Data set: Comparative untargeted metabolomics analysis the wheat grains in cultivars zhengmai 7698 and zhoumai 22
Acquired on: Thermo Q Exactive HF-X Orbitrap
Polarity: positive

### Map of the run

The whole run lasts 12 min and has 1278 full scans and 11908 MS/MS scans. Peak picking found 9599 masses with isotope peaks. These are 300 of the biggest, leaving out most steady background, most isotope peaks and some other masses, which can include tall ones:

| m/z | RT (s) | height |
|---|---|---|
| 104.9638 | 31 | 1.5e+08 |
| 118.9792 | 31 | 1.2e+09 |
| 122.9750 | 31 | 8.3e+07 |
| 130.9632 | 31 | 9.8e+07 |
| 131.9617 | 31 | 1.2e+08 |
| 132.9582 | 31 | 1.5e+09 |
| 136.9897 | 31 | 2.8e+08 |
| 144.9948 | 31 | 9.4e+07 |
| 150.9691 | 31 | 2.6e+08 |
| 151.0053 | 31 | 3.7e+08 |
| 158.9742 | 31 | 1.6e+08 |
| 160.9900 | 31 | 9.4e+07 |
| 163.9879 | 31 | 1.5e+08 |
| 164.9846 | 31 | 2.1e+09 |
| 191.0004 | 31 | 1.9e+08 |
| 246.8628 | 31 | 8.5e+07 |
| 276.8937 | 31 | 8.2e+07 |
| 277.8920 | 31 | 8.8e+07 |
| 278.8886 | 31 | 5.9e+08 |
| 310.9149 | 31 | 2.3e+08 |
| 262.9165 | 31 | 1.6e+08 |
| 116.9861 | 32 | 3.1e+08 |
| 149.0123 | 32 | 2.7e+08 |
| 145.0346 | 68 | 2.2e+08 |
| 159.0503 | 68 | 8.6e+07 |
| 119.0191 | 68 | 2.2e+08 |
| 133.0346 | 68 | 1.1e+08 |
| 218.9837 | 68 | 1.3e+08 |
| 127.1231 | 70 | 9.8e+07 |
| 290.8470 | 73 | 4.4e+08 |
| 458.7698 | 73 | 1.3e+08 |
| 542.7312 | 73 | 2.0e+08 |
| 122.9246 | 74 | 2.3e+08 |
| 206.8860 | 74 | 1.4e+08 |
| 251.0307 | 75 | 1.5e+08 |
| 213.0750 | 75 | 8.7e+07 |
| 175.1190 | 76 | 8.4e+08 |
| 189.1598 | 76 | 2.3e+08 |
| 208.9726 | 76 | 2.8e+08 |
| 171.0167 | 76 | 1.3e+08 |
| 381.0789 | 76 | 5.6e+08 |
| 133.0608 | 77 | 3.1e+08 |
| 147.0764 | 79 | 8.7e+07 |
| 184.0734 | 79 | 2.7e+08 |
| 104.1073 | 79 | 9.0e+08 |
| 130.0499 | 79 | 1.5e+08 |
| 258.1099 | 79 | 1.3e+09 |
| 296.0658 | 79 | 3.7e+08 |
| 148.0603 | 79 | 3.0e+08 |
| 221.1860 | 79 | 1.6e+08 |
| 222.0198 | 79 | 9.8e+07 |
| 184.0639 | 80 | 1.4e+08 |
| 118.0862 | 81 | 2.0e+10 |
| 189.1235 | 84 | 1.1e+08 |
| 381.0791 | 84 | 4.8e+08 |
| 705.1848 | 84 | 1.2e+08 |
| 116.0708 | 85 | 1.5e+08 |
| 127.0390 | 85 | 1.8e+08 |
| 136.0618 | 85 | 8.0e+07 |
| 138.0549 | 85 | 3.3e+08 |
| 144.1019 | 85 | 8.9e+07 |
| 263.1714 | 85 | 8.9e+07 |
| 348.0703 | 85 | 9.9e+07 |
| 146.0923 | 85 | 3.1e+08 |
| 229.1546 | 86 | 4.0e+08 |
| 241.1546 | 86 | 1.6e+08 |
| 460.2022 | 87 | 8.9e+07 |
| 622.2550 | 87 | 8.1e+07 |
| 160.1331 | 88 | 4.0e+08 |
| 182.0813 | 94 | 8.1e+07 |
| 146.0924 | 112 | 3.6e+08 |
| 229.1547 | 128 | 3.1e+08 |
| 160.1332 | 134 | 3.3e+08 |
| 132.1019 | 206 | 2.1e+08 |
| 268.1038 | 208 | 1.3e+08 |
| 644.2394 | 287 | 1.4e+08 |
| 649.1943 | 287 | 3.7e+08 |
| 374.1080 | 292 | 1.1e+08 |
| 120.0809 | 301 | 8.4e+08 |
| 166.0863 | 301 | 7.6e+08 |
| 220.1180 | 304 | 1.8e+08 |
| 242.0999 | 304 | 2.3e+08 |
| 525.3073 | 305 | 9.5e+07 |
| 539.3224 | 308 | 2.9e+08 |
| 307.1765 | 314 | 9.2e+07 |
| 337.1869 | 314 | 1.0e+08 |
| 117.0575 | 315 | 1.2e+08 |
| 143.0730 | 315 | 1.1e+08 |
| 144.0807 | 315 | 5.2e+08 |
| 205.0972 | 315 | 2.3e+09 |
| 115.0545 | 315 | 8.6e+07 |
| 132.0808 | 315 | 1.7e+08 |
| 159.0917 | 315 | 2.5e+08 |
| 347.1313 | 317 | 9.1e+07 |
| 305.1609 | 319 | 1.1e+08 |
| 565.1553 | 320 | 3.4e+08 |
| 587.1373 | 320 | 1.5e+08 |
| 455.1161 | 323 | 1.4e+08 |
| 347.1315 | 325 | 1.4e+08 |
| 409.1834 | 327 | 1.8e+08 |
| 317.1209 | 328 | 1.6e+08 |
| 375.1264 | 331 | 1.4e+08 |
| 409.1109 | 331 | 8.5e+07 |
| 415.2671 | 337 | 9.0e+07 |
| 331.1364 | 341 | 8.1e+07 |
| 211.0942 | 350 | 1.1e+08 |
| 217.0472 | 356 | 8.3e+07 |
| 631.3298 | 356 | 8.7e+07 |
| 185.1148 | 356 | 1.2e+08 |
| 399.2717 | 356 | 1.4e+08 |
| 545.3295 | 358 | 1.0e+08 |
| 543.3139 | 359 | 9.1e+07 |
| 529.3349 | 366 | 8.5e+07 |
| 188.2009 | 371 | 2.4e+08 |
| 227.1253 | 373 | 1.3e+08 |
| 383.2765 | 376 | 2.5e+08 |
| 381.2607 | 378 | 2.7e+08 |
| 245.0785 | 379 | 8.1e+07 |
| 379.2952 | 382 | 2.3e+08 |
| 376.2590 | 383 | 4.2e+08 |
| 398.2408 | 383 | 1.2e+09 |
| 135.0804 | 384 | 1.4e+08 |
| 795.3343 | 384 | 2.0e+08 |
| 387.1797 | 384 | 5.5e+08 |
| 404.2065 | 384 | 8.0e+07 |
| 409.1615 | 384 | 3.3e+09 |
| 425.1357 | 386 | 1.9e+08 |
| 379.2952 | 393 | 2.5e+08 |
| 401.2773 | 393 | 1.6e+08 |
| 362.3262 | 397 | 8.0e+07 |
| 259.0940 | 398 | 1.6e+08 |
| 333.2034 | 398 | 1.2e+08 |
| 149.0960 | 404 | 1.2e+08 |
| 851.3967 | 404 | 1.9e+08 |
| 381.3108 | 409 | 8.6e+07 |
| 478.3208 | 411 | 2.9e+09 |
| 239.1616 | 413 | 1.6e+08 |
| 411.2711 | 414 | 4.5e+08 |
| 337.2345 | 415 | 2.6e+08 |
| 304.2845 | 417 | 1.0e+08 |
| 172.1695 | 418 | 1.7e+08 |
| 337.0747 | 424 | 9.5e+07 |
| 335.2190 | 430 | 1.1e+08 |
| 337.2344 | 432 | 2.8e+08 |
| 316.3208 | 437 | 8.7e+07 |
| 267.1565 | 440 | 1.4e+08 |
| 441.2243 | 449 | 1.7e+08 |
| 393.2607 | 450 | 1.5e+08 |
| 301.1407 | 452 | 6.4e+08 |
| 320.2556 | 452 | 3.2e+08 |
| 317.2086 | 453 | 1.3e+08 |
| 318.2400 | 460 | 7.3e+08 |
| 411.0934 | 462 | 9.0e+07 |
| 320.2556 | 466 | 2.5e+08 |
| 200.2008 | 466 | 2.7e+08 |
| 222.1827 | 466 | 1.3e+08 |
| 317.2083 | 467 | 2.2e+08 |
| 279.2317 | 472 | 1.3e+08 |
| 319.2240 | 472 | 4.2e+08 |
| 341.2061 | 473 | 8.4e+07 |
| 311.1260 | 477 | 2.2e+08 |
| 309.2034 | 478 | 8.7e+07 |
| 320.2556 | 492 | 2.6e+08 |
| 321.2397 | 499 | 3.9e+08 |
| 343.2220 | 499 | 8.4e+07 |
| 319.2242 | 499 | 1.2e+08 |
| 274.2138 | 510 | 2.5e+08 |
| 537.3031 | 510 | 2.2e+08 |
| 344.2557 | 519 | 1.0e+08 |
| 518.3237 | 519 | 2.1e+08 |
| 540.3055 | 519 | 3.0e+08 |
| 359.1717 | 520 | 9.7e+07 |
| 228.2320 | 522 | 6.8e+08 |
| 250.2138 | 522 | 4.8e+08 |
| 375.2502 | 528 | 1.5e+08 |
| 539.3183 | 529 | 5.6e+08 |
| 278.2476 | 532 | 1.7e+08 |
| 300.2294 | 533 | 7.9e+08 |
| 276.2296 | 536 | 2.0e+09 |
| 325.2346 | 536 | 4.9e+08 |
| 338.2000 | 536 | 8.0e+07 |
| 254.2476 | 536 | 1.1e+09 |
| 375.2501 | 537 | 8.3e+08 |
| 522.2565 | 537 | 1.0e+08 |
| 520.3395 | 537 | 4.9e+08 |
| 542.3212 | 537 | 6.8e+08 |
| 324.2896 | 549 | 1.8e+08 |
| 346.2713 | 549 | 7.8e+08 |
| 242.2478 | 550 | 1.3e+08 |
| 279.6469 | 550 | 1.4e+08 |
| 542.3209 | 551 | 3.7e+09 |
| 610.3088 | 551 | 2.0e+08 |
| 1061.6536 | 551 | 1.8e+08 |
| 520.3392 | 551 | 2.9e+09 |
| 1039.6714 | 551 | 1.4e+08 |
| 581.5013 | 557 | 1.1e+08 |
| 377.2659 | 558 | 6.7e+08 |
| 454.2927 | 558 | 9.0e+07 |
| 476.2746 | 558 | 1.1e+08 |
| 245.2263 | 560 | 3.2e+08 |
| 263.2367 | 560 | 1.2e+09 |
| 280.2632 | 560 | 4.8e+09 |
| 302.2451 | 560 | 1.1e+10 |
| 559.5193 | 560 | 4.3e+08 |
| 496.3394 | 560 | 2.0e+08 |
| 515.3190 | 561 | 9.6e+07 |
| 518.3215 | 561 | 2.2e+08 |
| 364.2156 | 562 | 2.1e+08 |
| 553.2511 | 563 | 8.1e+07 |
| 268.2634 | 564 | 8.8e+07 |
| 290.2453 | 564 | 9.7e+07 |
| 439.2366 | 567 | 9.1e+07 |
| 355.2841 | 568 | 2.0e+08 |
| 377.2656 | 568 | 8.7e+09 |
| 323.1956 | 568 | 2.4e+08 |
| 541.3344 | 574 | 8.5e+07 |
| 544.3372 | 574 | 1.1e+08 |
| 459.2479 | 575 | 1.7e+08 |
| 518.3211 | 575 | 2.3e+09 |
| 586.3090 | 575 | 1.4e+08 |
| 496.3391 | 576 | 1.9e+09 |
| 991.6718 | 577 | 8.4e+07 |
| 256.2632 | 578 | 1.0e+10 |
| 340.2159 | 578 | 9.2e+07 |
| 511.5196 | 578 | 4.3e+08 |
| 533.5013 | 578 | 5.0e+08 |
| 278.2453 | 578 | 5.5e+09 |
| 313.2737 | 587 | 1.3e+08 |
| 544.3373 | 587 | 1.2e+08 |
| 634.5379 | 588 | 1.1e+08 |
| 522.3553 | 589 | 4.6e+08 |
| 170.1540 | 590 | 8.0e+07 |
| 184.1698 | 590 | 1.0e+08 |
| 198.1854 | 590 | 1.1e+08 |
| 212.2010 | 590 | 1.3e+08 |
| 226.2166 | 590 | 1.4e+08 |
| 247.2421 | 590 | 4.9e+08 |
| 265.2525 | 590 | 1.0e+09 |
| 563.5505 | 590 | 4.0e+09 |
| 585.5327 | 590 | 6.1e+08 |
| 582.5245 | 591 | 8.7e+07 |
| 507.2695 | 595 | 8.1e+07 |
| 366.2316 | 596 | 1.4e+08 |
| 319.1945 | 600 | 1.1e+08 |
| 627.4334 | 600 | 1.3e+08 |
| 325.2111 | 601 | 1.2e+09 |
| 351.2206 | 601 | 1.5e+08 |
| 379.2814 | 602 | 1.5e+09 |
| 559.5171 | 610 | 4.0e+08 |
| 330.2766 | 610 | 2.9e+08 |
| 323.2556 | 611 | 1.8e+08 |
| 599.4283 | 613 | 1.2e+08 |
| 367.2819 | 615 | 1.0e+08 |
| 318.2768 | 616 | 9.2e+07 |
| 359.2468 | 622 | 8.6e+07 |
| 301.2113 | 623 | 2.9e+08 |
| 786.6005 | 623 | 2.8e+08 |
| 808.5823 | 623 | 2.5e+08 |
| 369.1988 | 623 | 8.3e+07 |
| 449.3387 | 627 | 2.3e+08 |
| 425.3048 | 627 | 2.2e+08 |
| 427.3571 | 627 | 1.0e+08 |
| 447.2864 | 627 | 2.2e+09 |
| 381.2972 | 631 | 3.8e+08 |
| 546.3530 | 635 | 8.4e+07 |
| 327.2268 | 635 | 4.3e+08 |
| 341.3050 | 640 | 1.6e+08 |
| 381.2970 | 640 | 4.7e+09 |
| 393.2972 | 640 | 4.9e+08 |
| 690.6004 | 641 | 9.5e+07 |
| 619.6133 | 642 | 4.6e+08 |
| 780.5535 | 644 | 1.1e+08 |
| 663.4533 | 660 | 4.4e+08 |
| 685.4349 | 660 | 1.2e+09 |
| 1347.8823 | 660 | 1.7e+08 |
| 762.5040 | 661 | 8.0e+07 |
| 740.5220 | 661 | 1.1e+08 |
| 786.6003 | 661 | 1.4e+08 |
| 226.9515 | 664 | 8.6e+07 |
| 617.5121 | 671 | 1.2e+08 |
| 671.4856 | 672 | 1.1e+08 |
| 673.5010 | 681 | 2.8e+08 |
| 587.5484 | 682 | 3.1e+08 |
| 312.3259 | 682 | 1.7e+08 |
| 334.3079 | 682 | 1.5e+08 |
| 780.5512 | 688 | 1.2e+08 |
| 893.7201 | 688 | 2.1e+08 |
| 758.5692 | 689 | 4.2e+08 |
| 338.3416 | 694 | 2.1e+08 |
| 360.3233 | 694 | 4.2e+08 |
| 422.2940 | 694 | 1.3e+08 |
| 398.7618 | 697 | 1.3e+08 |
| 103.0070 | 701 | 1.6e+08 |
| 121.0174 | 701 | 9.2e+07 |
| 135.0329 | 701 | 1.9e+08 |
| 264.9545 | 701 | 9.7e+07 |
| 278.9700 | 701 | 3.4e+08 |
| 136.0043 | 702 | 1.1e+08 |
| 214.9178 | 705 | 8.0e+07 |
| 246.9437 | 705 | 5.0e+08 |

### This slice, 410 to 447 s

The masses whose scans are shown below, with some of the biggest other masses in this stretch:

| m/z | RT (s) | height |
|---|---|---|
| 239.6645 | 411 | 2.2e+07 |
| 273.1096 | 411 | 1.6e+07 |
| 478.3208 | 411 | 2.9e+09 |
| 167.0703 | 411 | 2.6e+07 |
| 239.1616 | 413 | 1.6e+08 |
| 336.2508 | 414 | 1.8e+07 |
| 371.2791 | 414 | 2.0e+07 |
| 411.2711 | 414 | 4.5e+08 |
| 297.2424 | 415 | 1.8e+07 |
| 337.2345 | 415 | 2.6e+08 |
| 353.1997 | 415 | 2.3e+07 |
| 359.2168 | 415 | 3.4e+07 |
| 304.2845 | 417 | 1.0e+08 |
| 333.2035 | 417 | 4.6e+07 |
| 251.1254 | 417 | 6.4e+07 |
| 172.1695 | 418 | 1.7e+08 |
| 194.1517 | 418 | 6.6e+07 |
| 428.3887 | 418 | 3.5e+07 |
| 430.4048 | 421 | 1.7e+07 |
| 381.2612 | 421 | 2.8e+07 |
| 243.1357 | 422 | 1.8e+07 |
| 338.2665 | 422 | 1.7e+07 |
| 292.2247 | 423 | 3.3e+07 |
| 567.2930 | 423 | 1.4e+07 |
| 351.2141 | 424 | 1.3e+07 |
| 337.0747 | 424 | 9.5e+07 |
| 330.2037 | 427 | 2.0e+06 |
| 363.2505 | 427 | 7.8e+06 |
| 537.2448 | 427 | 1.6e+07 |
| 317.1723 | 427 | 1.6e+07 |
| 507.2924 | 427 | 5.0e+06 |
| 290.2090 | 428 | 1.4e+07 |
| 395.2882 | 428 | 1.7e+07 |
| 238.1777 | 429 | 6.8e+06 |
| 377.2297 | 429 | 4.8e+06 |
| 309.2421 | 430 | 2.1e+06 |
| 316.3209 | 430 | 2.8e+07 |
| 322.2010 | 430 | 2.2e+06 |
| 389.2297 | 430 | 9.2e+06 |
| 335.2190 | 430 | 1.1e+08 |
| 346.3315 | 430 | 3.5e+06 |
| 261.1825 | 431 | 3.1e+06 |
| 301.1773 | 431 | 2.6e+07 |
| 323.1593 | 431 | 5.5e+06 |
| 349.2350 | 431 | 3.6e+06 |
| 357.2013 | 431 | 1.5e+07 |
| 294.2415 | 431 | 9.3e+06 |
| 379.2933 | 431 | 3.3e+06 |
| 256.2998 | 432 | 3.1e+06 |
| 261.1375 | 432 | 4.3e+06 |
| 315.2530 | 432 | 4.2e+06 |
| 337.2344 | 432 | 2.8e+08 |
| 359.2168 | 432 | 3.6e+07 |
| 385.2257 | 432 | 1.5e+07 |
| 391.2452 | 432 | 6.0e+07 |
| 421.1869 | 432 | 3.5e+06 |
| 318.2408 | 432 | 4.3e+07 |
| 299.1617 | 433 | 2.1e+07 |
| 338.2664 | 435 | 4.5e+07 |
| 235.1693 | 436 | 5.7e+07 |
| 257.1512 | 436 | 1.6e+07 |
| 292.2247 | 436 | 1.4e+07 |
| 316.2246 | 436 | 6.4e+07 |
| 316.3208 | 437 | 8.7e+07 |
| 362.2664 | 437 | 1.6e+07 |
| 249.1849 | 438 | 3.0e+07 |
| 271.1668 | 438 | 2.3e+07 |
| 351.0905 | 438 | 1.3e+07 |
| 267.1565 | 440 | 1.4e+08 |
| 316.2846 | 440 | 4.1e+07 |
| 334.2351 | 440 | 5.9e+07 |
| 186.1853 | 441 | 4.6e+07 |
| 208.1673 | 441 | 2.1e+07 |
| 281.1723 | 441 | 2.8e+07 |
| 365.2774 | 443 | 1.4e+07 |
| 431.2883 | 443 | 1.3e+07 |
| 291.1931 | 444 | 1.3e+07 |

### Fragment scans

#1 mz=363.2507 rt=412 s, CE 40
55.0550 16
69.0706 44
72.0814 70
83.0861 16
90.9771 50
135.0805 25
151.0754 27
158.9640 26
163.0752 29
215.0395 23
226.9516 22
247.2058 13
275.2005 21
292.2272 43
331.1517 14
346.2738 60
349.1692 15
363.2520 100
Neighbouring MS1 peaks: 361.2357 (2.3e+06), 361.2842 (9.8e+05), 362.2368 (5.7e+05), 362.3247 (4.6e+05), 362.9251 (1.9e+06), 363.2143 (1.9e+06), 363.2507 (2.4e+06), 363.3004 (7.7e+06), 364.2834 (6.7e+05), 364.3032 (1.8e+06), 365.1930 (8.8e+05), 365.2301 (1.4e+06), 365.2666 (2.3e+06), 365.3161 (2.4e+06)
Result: Best ion formula, uncertain: C20H36NaO4+. This ion alone may not settle the call. The spectrum may be mixed.

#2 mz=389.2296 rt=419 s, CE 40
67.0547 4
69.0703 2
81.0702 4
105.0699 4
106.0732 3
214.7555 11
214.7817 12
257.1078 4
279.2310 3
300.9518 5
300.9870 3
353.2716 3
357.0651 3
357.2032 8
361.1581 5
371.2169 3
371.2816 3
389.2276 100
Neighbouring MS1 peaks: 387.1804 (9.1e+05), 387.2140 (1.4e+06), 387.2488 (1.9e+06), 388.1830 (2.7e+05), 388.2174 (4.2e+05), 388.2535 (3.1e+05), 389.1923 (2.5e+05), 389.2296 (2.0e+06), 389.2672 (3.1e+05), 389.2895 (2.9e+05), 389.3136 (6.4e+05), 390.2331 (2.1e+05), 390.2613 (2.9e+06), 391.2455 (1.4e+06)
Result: Low-mass fragments fit 105.0699 C8H9+, 81.0702 C6H9+, 69.0703 C5H9+, 67.0547 C5H7+.

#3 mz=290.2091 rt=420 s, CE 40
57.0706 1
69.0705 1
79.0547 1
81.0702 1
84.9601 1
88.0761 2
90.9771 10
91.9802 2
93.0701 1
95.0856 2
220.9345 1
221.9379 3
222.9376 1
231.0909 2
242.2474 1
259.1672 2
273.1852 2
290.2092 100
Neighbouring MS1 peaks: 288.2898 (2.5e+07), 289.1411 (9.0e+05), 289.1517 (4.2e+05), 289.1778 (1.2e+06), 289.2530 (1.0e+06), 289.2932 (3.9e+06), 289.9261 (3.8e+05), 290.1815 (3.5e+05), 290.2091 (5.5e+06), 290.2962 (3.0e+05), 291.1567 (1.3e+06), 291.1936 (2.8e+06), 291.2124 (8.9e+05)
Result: Losses from the precursor: CH5N to 259.1672. Low-mass fragments fit 95.0856 C7H11+, 93.0701 C7H9+, 88.0761 C4H10NO+, 81.0702 C6H9+, 79.0547 C6H7+, 69.0705 C5H9+, 57.0706 C4H9+.

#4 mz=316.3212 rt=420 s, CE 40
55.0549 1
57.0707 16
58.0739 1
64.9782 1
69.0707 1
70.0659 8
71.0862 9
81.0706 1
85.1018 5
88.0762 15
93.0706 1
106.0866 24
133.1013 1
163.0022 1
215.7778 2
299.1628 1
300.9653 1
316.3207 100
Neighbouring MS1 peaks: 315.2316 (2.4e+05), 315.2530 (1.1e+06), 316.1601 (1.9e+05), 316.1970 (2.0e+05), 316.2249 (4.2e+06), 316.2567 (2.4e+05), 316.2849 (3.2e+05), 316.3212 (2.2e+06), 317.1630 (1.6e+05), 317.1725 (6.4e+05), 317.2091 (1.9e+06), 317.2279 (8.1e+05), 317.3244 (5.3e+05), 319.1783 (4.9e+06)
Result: Ion formula C19H42NO2+; adduct and structure open.
Peak formulas, by exact mass:
- 316.3207 precursor
- 85.1018 C6H13+
- 81.0706 C6H9+
- 71.0862 C5H11+
- 69.0707 C5H9+
- 57.0707 C4H9+

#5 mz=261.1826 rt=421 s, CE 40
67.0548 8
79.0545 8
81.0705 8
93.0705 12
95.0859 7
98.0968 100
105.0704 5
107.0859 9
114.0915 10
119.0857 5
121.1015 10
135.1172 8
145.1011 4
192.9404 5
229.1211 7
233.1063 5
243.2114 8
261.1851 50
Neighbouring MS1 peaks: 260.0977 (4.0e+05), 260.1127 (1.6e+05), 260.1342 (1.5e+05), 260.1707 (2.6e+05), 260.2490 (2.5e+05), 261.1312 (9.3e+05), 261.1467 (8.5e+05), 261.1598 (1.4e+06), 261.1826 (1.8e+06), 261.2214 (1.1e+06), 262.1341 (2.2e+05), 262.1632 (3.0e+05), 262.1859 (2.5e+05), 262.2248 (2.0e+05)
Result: Low-mass fragments fit 135.1172 C10H15+, 121.1015 C9H13+, 114.0915 C6H12NO+, 107.0859 C8H11+, 98.0968 C6H12N+, 95.0859 C7H11+, 93.0705 C7H9+, 81.0705 C6H9+, 79.0545 C6H7+, 67.0548 C5H7+. The spectrum may be mixed.

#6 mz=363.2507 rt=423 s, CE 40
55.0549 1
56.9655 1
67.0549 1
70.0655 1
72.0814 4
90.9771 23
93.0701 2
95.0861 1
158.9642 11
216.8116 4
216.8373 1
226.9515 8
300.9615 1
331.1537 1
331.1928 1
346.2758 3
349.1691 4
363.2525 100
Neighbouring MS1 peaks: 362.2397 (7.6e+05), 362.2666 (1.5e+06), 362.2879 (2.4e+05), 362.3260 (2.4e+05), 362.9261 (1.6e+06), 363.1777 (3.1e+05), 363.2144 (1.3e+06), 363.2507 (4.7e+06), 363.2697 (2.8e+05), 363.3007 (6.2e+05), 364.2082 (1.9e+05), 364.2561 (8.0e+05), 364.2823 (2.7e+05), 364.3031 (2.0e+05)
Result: Ion formula C20H36NaO4+; adduct and structure open. This ion alone may not settle the call.

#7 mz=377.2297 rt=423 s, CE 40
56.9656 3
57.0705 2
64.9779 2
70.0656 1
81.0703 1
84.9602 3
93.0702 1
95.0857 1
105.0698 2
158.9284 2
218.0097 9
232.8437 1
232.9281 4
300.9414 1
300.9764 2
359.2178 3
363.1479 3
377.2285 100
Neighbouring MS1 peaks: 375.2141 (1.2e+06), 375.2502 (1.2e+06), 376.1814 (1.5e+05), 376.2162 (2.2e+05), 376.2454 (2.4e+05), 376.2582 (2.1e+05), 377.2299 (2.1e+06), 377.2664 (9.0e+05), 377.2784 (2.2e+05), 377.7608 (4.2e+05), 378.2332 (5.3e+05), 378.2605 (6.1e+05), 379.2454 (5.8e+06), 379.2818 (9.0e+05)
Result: Low-mass fragments fit 105.0698 C8H9+, 95.0857 C7H11+, 93.0702 C7H9+, 81.0703 C6H9+, 70.0656 C4H8N+, 57.0705 C4H9+.

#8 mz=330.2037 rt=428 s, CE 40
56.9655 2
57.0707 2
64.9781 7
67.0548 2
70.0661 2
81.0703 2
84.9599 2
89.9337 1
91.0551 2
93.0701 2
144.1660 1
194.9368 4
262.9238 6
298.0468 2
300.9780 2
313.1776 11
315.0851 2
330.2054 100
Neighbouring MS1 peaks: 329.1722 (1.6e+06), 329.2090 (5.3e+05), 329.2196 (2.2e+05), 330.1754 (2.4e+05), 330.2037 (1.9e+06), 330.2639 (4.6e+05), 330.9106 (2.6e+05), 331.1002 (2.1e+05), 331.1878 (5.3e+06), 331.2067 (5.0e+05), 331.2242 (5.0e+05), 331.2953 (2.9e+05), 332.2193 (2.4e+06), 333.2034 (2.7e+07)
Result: Best ion formula, uncertain: C18H29NNaO3+. This ion alone may not settle the call.

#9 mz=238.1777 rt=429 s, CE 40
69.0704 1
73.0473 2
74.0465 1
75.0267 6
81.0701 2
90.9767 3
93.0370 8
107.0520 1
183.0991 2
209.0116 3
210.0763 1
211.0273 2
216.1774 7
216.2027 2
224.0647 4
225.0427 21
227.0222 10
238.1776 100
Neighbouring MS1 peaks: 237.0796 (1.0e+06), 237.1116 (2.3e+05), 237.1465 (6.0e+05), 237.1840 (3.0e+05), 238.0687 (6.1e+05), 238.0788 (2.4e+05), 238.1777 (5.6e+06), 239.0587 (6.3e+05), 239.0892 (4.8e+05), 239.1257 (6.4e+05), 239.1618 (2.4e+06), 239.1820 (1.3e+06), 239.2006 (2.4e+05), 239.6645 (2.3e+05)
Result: Low-mass fragments fit 69.0704 C5H9+.

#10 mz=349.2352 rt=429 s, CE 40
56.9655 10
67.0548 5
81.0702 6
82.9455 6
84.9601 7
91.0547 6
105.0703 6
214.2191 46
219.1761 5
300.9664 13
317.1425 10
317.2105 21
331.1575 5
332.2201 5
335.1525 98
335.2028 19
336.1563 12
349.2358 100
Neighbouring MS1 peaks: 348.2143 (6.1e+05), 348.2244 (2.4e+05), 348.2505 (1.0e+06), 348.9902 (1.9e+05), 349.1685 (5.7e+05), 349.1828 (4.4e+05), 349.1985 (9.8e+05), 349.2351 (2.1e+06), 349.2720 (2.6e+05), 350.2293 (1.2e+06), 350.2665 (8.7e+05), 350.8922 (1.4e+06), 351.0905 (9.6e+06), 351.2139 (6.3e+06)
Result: Low-mass fragments fit 105.0703 C8H9+, 91.0547 C7H7+, 81.0702 C6H9+, 67.0548 C5H7+. The spectrum may be mixed.

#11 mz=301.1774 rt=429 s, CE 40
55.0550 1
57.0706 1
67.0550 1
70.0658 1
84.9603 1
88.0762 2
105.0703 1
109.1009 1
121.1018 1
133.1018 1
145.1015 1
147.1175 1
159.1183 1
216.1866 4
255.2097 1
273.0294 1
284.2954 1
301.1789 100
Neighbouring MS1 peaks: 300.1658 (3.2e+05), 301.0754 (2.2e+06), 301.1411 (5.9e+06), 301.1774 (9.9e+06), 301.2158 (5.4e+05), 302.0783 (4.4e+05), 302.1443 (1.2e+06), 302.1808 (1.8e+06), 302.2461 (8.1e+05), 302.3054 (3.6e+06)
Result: Low-mass fragments fit 147.1175 C11H15+, 145.1015 C11H13+, 133.1018 C10H13+, 121.1018 C9H13+, 109.1009 C8H13+, 105.0703 C8H9+, 88.0762 C4H10NO+, 70.0658 C4H8N+, 67.0550 C5H7+, 57.0706 C4H9+. Possible markers: 70.0658 (proline immonium). The spectrum may be mixed.

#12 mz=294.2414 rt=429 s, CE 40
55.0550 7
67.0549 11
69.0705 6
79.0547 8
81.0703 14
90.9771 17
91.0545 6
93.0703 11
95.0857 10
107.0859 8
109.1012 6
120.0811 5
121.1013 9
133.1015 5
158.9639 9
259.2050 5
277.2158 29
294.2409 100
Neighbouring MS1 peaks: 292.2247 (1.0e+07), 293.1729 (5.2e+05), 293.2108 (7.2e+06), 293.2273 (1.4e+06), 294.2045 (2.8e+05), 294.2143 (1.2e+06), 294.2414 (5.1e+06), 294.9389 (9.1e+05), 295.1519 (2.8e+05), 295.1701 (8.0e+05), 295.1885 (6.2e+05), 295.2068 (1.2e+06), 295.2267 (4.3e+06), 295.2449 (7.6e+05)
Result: Losses from the precursor: NH3 to 277.2158, H2O + NH3 to 259.2050. Low-mass fragments fit 133.1015 C10H13+, 121.1013 C9H13+, 120.0811 C8H10N+, 109.1012 C8H13+, 107.0859 C8H11+, 95.0857 C7H11+, 93.0703 C7H9+, 91.0545 C7H7+, 81.0703 C6H9+, 79.0547 C6H7+, 69.0705 C5H9+, 67.0549 C5H7+, 55.0550 C4H7+. Possible markers: 120.0811 (phenylalanine immonium), 91.0545 (benzyl or tropylium).

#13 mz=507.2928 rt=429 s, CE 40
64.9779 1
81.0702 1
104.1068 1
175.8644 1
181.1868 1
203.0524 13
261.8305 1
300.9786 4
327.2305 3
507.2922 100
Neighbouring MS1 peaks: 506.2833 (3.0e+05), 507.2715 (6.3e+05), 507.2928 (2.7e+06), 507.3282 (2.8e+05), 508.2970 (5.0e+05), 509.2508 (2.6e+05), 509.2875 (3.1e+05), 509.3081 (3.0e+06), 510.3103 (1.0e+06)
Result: C26H44NaO8+; most likely C26H44O8 as [M+Na]+. No structure assigned.
Peak formulas, by exact mass:
- 507.2922 precursor
- 327.2305 C20H32NaO2+
- 203.0524 C6H12NaO6+
- 81.0702 C6H9+

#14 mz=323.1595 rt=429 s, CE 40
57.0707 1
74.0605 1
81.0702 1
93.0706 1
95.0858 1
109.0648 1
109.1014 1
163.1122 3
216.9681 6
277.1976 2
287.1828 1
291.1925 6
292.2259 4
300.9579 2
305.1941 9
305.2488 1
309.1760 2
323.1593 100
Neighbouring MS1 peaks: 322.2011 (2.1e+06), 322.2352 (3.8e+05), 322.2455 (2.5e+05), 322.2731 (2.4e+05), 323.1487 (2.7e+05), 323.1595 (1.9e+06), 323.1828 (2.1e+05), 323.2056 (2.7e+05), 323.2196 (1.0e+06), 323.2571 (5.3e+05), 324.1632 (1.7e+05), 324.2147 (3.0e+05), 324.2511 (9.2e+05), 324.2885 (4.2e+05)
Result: Best ion formula, uncertain: C16H23N2O5+. This spectrum alone may not be enough to confirm it. The spectrum may be mixed.

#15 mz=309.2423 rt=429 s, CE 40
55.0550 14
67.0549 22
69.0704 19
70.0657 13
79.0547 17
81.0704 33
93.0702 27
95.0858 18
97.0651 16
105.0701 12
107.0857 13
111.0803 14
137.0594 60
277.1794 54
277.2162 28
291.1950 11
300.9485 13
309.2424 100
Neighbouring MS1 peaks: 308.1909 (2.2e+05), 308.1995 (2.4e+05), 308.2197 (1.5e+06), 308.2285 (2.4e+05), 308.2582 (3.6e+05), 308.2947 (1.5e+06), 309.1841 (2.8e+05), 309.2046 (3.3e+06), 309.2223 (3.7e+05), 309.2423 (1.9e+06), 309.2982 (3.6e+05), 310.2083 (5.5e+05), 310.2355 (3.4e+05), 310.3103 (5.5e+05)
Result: Losses from the precursor: CH4O to 277.2162. Low-mass fragments fit 107.0857 C8H11+, 105.0701 C8H9+, 97.0651 C6H9O+, 95.0858 C7H11+, 93.0702 C7H9+, 81.0704 C6H9+, 79.0547 C6H7+, 70.0657 C4H8N+, 69.0704 C5H9+, 67.0549 C5H7+, 55.0550 C4H7+. Possible markers: 70.0657 (proline immonium). The spectrum may be mixed.

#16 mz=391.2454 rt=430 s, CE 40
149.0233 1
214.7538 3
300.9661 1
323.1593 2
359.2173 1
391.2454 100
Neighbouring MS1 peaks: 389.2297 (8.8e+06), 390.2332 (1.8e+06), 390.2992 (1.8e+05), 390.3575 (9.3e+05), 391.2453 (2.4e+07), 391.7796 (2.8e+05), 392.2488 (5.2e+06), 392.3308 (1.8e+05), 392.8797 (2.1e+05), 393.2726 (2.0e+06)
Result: Best ion formula, uncertain: C21H36NaO5+. A better scan would help confirm this.

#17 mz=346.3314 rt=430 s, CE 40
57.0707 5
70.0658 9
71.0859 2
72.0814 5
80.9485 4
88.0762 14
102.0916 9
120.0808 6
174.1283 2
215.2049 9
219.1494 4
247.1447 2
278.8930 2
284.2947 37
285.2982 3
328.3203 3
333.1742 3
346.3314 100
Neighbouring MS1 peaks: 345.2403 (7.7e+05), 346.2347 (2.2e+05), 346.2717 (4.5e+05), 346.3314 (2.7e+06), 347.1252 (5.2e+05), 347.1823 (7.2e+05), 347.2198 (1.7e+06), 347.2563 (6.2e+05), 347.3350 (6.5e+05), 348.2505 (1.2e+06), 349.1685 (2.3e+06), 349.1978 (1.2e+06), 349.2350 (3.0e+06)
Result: Ion formula C20H44NO3+; adduct and structure open.
Peak formulas, by exact mass:
- 346.3314 precursor
- 284.2947 C18H38NO+ (loss of C2H6O2)
- 102.0916 C5H12NO+
- 88.0762 C4H10NO+
- 72.0814 C4H10N+
- 71.0859 C5H11+
- 70.0658 C4H8N+
- 57.0707 C4H9+
Candidates for C20H43NO3 [M+H]+, with the chance of each:
- 2-[2-(2-hydroxyethoxy)ethyl-tetradecylamino]ethanol, CCCCCCCCCCCCCCN(CCO)CCOCCO, p=0.53
- other, p=0.47

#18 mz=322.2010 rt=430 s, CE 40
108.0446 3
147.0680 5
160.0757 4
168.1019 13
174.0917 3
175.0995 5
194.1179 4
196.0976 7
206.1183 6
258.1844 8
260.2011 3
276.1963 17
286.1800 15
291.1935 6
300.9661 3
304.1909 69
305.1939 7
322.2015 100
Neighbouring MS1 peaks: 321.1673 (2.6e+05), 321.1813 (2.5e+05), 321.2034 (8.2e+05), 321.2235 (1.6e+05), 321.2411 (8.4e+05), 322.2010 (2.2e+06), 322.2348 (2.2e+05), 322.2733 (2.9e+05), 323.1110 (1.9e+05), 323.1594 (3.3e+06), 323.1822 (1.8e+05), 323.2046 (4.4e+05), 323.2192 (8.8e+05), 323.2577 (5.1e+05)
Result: C18H28NO4+; most likely C18H27NO4 as [M+H]+. No structure assigned.
Peak formulas, by exact mass:
- 322.2015 precursor
- 304.1909 C18H26NO3+ (loss of H2O)
- 286.1800 C18H24NO2+ (loss of 2 H2O)
- 276.1963 C17H26NO2+ (loss of CH2O2)
- 260.2011 C17H26NO+ (loss of CH2O3)
- 206.1183 C12H16NO2+
- 196.0976 C10H14NO3+
- 194.1179 C11H16NO2+
- 174.0917 C11H12NO+
- 168.1019 C9H14NO2+
- 160.0757 C10H10NO+
- 108.0446 C6H6NO+

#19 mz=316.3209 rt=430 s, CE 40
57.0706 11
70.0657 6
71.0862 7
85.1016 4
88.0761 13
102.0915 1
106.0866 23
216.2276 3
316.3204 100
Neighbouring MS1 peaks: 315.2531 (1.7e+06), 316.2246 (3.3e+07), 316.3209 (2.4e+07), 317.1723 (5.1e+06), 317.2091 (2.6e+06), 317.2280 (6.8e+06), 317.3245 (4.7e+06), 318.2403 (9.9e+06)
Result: Ion formula C19H42NO2+; adduct and structure open.
Peak formulas, by exact mass:
- 316.3204 precursor
- 85.1016 C6H13+
- 71.0862 C5H11+
- 57.0706 C4H9+

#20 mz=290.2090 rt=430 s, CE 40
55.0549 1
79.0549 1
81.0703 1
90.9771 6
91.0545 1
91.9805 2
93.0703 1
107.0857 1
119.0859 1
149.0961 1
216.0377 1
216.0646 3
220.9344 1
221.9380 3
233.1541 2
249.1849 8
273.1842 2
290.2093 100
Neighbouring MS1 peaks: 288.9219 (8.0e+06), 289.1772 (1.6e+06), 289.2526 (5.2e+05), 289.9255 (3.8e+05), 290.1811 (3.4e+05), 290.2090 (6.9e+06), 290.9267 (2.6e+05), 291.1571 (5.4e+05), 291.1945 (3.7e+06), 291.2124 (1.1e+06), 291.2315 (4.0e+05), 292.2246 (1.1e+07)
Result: Losses from the precursor: NH3 to 273.1842. Low-mass fragments fit 107.0857 C8H11+, 93.0703 C7H9+, 81.0703 C6H9+, 79.0549 C6H7+, 55.0549 C4H7+.

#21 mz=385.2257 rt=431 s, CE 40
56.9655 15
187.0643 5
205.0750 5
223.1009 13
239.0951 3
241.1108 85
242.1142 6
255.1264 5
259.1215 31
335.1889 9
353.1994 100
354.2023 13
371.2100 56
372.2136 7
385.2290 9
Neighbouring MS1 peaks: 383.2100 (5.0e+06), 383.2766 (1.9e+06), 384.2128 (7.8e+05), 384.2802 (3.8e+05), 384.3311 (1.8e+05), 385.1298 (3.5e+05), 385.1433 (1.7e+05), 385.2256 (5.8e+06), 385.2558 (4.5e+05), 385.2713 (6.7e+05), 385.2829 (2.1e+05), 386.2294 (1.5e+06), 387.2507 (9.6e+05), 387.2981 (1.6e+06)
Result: Losses from the precursor: CH4O to 353.1994. Formula candidates: C17H37O7S+, score 0.18.

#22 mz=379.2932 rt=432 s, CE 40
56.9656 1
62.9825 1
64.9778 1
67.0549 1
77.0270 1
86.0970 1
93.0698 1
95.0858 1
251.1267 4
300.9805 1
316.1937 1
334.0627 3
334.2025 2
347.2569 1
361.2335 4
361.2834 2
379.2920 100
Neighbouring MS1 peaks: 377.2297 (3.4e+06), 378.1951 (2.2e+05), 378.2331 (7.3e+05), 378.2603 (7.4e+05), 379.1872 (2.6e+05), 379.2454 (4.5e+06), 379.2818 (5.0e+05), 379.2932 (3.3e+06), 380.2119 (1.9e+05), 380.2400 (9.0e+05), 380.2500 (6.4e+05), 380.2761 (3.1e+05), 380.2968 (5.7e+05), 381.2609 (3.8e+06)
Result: Losses from the precursor: H2O to 361.2834. Low-mass fragments fit 95.0858 C7H11+, 93.0698 C7H9+, 86.0970 C5H12N+, 67.0549 C5H7+. Possible markers: 86.0970 (leucine or isoleucine immonium). The spectrum may be mixed.

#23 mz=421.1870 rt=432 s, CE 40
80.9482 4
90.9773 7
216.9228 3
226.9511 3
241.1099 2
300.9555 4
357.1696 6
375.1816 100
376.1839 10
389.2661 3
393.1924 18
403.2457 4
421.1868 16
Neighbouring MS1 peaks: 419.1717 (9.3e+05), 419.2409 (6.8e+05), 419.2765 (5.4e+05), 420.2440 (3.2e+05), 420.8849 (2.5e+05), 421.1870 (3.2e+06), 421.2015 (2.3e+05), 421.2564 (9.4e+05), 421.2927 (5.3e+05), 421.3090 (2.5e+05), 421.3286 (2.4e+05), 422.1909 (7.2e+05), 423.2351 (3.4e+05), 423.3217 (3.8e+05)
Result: Best ion formula, uncertain: C15H29N6O6S+. This spectrum alone may not be enough to confirm it.
Peak formulas, by exact mass:
- 421.1868 precursor
- 393.1924 C14H29N6O5S+ (loss of CO)
- 375.1816 C14H27N6O4S+ (loss of CH2O2)
Candidates for C15H28N6O6S [M+H]+, with the chance of each:
- Arg-Asp-Met, CSCCC(NC(=O)C(CC(=O)O)NC(=O)C(N)CCCN=C(N)N)C(=O)O, p=0.18
- other, p=0.82

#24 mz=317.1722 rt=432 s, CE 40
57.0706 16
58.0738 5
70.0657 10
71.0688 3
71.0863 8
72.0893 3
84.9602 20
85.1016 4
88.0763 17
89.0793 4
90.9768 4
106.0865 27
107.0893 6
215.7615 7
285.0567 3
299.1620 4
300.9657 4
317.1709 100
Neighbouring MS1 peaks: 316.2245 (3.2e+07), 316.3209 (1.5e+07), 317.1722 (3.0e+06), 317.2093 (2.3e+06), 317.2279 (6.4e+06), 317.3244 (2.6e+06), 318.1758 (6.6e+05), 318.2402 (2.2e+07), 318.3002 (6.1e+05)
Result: Low-mass fragments fit 106.0865 C4H12NO2+, 88.0763 C4H10NO+, 85.1016 C6H13+, 71.0863 C5H11+, 70.0657 C4H8N+, 57.0706 C4H9+. Possible markers: 70.0657 (proline immonium). The spectrum may be mixed.

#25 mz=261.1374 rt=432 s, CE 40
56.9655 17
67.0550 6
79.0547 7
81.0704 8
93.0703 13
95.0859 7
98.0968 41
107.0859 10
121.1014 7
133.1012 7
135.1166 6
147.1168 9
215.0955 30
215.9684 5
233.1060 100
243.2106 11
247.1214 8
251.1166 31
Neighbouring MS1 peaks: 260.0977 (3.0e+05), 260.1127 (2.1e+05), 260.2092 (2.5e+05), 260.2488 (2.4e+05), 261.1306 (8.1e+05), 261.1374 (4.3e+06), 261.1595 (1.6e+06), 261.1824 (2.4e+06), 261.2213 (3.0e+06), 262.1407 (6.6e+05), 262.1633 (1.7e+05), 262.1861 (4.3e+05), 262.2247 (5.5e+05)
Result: Losses from the precursor: C2H4 to 233.1060. Low-mass fragments fit 133.1012 C10H13+, 121.1014 C9H13+, 107.0859 C8H11+, 98.0968 C6H12N+, 95.0859 C7H11+, 93.0703 C7H9+, 81.0704 C6H9+, 79.0547 C6H7+, 67.0550 C5H7+. The spectrum may be mixed.

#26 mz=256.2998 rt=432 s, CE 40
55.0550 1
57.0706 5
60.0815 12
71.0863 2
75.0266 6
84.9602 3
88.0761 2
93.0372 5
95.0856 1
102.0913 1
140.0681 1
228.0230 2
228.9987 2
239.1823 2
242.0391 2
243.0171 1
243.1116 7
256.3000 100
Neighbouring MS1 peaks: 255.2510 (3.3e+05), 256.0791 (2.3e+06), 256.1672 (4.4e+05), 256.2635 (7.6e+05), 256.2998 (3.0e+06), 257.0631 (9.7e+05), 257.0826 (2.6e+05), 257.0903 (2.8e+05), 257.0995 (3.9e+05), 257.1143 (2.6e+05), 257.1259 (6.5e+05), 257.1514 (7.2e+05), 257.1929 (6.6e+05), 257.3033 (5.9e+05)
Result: Ion formula C17H38N+; adduct and structure open. The spectrum may be mixed.

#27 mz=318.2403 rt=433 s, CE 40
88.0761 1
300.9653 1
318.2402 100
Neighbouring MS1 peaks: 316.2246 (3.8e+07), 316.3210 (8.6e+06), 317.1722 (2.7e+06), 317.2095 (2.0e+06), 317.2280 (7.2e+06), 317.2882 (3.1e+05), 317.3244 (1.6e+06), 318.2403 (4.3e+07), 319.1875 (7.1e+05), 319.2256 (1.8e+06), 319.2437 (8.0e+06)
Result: Best ion formula, uncertain: C18H33NNaO2+. This ion alone may not settle the call.

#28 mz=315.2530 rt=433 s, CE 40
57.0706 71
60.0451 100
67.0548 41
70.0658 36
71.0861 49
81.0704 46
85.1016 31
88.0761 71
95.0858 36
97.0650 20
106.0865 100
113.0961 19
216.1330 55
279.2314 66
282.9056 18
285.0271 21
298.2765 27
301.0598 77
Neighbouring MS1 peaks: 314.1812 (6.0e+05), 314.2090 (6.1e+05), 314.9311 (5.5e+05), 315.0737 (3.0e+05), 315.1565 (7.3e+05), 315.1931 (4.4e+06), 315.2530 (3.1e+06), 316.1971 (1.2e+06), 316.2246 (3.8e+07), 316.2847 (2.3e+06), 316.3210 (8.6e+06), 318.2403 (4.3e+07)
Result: Low-mass fragments fit 113.0961 C7H13O+, 106.0865 C4H12NO2+, 97.0650 C6H9O+, 95.0858 C7H11+, 88.0761 C4H10NO+, 85.1016 C6H13+, 81.0704 C6H9+, 71.0861 C5H11+, 70.0658 C4H8N+, 67.0548 C5H7+, 60.0451 C2H6NO+, 57.0706 C4H9+. Possible markers: 70.0658 (proline immonium). The spectrum may be mixed.

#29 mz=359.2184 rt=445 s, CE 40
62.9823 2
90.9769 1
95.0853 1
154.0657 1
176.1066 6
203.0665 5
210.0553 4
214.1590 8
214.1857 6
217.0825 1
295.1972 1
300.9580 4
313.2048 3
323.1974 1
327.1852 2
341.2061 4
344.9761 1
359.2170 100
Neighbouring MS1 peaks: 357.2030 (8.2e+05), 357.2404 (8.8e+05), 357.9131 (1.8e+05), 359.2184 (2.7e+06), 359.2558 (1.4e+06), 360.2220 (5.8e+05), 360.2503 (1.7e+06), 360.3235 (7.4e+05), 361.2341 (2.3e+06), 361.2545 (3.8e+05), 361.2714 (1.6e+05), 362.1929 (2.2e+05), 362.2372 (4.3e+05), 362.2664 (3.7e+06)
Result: Losses from the precursor: 2 H2O to 323.1974. Low-mass fragments fit 95.0853 C7H11+.

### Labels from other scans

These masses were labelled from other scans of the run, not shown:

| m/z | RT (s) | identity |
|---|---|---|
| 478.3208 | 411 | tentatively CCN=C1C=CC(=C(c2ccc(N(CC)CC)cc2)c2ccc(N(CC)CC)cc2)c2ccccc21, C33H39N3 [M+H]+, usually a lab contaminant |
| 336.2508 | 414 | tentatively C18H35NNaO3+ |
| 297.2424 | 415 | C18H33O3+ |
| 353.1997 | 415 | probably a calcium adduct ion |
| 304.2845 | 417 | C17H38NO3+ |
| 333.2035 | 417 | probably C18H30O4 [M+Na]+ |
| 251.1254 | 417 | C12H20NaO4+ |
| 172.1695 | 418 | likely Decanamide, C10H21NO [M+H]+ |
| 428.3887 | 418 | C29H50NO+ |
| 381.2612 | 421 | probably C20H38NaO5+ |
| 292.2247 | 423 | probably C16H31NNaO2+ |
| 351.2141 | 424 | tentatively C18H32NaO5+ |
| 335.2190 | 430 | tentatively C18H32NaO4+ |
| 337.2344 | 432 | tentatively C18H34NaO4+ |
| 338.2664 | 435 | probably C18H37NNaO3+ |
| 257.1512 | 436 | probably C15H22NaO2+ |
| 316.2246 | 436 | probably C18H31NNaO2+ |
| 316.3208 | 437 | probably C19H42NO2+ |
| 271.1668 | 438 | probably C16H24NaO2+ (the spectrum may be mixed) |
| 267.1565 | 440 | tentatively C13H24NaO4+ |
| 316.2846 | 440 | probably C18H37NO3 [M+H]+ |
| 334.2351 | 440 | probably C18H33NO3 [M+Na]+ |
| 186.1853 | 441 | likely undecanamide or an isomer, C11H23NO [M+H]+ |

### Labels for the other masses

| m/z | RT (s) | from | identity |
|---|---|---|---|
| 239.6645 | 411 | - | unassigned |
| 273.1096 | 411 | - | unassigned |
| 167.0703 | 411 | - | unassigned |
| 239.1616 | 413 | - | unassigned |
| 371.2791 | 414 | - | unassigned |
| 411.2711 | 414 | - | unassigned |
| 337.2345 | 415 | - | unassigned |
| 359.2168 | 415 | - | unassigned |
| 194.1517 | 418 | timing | probably [M+Na]+ of the molecule that gives 172.1695 (likely Decanamide) |
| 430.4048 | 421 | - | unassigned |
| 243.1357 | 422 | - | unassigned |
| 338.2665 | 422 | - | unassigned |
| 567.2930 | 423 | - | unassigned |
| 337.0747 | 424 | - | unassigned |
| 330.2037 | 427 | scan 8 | tentatively C18H29NNaO3+ |
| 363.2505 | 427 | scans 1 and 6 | tentatively C20H36NaO4+ (the spectrum may be mixed) |
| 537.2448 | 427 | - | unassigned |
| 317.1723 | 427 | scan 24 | unassigned |
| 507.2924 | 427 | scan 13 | probably C26H44O8 [M+Na]+ |
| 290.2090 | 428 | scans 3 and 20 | unassigned |
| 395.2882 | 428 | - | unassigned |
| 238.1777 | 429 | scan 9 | unassigned |
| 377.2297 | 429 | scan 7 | unassigned |
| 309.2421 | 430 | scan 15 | unassigned |
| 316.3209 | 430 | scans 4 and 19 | C19H42NO2+ |
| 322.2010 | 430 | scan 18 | probably C18H27NO4 [M+H]+ |
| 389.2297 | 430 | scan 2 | unassigned |
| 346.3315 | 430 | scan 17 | C20H44NO3+ |
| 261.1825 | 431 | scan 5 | unassigned |
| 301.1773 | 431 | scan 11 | unassigned |
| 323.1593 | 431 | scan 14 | tentatively C16H23N2O5+ (the spectrum may be mixed) |
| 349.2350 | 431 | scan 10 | unassigned |
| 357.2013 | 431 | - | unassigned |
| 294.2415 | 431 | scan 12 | unassigned |
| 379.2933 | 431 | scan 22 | unassigned |
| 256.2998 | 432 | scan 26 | probably C17H38N+ (the spectrum may be mixed) |
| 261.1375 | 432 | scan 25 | unassigned |
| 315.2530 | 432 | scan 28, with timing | probably [M+H]+ of the molecule that gives 337.2344 (tentatively C18H34O4) |
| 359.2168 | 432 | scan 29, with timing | probably [M+2Na-H]+ of the molecule that gives 337.2344 (tentatively C18H34O4) |
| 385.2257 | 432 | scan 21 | unassigned |
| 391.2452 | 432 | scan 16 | tentatively C21H36NaO5+ |
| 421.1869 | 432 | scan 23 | tentatively C15H29N6O6S+ |
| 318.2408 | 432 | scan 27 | tentatively C18H33NNaO2+ |
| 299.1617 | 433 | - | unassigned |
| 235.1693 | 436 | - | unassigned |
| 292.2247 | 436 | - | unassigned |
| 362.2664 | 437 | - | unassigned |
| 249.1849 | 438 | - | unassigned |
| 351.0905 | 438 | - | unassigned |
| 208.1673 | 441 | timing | probably [M+Na]+ of the molecule that gives 186.1853 (likely undecanamide or an isomer) |
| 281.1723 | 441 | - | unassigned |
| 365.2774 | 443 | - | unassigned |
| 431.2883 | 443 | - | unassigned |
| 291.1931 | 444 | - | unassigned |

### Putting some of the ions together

- At 418 s, 2 masses probably come from one molecule, likely Decanamide (C10H21NO): 172.1695 [M+H]+ and 194.1517 [M+Na]+.
- At 432 s, 3 masses probably come from one molecule, C18H34O4: 337.2344 [M+Na]+, 315.2530 [M+H]+ and 359.2168 [M+2Na-H]+.
- At 441 s, 2 masses probably come from one molecule, likely undecanamide or an isomer (C11H23NO): 186.1853 [M+H]+ and 208.1673 [M+Na]+.